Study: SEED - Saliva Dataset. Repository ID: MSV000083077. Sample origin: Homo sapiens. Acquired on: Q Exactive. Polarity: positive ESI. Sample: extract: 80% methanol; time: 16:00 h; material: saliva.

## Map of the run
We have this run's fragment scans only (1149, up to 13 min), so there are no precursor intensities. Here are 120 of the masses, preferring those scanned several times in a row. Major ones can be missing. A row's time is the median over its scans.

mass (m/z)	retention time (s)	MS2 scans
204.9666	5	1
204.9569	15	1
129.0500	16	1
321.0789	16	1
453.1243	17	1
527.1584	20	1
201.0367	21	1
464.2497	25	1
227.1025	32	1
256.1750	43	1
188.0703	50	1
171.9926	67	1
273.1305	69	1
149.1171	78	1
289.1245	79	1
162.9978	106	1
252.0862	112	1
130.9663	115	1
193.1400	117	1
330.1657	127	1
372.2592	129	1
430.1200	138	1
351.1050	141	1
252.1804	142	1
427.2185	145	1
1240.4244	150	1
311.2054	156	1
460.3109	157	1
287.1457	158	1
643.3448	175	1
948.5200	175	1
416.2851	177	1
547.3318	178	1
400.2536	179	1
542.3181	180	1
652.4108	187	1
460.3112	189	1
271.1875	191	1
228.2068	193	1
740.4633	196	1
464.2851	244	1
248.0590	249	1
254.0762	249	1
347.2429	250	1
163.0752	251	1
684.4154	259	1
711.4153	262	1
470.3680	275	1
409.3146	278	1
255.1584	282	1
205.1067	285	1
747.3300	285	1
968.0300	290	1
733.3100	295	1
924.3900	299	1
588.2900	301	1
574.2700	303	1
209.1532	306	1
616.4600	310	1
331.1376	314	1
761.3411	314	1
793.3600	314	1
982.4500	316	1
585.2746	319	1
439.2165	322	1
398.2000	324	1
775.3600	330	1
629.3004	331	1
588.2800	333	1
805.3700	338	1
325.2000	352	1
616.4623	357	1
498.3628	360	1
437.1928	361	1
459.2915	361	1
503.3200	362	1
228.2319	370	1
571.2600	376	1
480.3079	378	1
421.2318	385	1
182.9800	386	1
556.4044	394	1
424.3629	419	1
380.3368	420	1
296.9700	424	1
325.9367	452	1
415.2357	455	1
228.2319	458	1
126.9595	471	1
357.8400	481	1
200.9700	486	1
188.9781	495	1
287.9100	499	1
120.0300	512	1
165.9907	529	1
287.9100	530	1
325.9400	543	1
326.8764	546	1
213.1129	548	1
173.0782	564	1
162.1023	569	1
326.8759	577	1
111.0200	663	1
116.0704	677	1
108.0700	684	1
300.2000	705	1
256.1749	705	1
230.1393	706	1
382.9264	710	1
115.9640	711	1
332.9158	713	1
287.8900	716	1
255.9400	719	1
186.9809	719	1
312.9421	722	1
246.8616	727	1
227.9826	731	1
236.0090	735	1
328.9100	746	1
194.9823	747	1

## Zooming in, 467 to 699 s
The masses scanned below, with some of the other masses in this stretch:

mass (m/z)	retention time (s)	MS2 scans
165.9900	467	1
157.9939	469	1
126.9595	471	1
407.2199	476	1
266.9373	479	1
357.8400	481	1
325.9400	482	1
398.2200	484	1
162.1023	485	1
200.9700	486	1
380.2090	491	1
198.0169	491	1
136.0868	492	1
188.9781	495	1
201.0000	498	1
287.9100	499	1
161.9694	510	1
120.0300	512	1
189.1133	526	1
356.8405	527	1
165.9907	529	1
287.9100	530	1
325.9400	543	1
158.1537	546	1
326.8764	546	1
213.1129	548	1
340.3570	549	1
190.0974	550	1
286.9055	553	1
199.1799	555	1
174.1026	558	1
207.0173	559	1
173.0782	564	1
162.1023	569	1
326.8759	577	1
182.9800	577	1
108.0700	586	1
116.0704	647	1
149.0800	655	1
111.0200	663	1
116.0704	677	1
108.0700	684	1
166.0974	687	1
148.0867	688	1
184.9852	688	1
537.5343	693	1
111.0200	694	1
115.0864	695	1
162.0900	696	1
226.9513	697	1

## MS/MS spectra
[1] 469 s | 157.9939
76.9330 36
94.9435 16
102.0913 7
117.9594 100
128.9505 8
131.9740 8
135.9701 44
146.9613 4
Reads as inorganic or metal-containing ion. (p = 0.80)

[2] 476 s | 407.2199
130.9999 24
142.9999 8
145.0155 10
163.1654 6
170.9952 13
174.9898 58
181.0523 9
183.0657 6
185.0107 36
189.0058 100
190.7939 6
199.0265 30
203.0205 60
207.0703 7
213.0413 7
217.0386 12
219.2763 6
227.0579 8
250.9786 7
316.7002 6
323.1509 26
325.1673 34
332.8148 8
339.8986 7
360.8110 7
Reads as metal adduct ion. (p = 0.66)

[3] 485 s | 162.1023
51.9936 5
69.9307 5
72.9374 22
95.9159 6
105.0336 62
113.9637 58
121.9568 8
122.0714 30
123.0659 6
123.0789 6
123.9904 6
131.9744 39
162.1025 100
Ion formula probably C9H12N3+. This spectrum alone may not be enough to confirm it.

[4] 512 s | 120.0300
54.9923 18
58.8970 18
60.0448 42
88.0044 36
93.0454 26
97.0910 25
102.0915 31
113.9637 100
Losses from the precursor: CH4O to 88.0044. By mass alone: 60.0448 C2H6NO+.

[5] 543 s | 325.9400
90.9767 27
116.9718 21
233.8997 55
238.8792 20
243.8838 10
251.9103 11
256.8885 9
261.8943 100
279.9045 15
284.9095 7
Reads as inorganic or metal-containing ion. (p = 0.80)

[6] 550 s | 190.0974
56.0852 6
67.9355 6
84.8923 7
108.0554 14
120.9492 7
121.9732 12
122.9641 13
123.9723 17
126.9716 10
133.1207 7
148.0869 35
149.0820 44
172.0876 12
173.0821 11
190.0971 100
Likely formula C10H11N3O ([M+H]+, ion C10H12N3O+).

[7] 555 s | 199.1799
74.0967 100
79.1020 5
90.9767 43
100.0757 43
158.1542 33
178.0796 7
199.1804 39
Ion formula probably C11H23N2O+. (p = 0.61).
Peak formulas, by exact mass:
199.1804: precursor
158.1542: C9H20NO+ loss of C2H3N
100.0757: C5H10NO+ loss of C6H13N
74.0967: C4H12N+ loss of C7H11NO

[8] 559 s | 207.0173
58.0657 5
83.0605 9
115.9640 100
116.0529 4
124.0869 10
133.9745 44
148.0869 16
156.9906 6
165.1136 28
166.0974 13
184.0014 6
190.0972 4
By mass alone: 83.0605 C4H7N2+.

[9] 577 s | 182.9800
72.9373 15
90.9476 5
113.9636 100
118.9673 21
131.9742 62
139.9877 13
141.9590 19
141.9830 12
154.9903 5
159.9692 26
Reads as inorganic or metal-containing ion. (p = 0.80)

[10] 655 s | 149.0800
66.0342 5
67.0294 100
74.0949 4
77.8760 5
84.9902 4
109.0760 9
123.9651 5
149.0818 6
Likely formula C7H8N4 ([M+H]+, ion C7H9N4+). (p = 0.86).
Peak formulas, by exact mass:
149.0818: precursor
109.0760: C6H9N2+ loss of CN2
67.0294: C3H3N2+ loss of C4H6N2
66.0342: C4H4N+ loss of C3H5N3

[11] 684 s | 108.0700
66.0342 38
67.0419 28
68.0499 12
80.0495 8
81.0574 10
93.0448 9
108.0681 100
By mass alone: 93.0448 C5H5N2+, 80.0495 C5H6N+, 68.0499 C4H6N+, 66.0342 C4H4N+.

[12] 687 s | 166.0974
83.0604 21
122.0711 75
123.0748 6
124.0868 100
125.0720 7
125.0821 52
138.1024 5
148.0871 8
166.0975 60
Likely formula C8H11N3O ([M+H]+, ion C8H12N3O+). (p = 0.88).
Chance of each structure for C8H11N3O [M+H]+:
N-[(2-methylpyrimidin-4-yl)methyl]acetamide, CC(=O)NCc1ccnc(C)n1 (5%)
CC(=O)Cc1cnc(C)nc1N (in silico) (5%)
Cc1ncc(CCC=O)c(N)n1 (in silico) (3%)
none of these (87%)
Peak formulas, by exact mass:
166.0975: precursor
148.0871: C8H10N3+ loss of H2O
138.1024: C7H12N3+ loss of CO
124.0868: C6H10N3+ loss of C2H2O
122.0711: C6H8N3+ loss of C2H4O
83.0604: C4H7N2+ loss of C4H5NO

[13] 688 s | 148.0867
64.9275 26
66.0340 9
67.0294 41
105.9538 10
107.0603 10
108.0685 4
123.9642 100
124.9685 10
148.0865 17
Ion formula probably C8H10N3+. Much of the strong signal is not assigned to this ion.

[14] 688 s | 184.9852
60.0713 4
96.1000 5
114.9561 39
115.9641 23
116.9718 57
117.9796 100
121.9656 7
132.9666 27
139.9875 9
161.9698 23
Reads as inorganic or metal-containing ion. (p = 0.80)

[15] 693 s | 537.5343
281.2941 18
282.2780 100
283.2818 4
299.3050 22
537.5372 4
Tentatively N-[2-(hexadecanoylamino)ethyl]hexadecanamide, CCCCCCCCCCCCCCCC(=O)NCCNC(=O)CCCCCCCCCCCCCCC or a related isomer (C34H68N2O2, [M+H]+). (p = 0.68). Class: Fatty Acyls.
Peak formulas, by exact mass:
537.5372: precursor
299.3050: C18H39N2O+
282.2780: C18H36NO+
281.2941: C18H37N2+

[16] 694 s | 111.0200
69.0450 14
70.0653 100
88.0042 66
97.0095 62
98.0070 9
No confident match or formula.

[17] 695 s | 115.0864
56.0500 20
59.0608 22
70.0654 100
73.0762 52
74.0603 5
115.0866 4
Likely formula C5H10N2O ([M+H]+, ion C5H11N2O+). (p = 0.73).
Peak formulas, by exact mass:
115.0866: precursor
74.0603: C3H8NO+ loss of C2H3N
73.0762: C3H9N2+ loss of C2H2O
70.0654: C4H8N+ loss of CH3NO
59.0608: C2H7N2+ loss of C3H4O
56.0500: C3H6N+ loss of C2H5NO

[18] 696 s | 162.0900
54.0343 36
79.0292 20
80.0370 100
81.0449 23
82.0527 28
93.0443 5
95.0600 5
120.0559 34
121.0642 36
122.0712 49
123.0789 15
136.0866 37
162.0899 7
By mass alone: 122.0712 C6H8N3+, 120.0559 C6H6N3+, 95.0600 C5H7N2+, 93.0443 C5H5N2+, 54.0343 C3H4N+.

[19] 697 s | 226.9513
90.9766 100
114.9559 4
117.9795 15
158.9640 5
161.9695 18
Reads as salt cluster ion. (p = 0.80)

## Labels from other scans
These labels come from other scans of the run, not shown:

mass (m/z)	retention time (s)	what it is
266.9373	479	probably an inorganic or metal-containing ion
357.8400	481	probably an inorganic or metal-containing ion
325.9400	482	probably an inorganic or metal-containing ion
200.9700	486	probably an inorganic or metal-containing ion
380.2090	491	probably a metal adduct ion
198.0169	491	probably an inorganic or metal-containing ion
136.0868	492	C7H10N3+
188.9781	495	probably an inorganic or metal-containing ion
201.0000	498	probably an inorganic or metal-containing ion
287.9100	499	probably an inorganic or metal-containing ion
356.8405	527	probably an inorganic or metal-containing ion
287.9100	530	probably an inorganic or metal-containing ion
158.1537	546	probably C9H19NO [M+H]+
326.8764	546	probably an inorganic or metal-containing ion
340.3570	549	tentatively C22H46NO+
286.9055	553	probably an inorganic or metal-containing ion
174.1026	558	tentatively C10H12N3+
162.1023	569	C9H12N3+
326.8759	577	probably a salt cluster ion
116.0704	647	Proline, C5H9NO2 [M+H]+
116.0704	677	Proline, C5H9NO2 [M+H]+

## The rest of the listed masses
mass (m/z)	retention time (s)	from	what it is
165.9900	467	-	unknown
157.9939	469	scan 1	probably an inorganic or metal-containing ion
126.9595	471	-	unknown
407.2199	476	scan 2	probably a metal adduct ion
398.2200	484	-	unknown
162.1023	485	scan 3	tentatively C9H12N3+
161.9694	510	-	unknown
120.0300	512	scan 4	unknown
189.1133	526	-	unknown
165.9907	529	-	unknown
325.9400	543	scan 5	probably an inorganic or metal-containing ion
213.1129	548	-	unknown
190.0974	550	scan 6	probably C10H11N3O [M+H]+
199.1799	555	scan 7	tentatively C11H23N2O+
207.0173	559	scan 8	unknown
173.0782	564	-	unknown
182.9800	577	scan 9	probably an inorganic or metal-containing ion
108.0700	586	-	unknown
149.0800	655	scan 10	probably C7H8N4 [M+H]+
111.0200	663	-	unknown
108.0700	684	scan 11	unknown
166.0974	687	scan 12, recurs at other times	probably C8H11N3O [M+H]+ (perhaps background, or a peak's tail)
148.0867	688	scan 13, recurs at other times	tentatively C8H10N3+ (the spectrum may be mixed) (perhaps background, or a peak's tail)
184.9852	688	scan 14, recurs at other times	probably an inorganic or metal-containing ion (perhaps background, or a peak's tail)
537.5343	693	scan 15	tentatively N-[2-(hexadecanoylamino)ethyl]hexadecanamide or an isomer, C34H68N2O2 [M+H]+, usually a lab contaminant
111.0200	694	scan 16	unknown
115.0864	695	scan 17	probably C5H10N2O [M+H]+
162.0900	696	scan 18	unknown
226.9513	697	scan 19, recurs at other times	probably a salt cluster ion (perhaps background, or a peak's tail)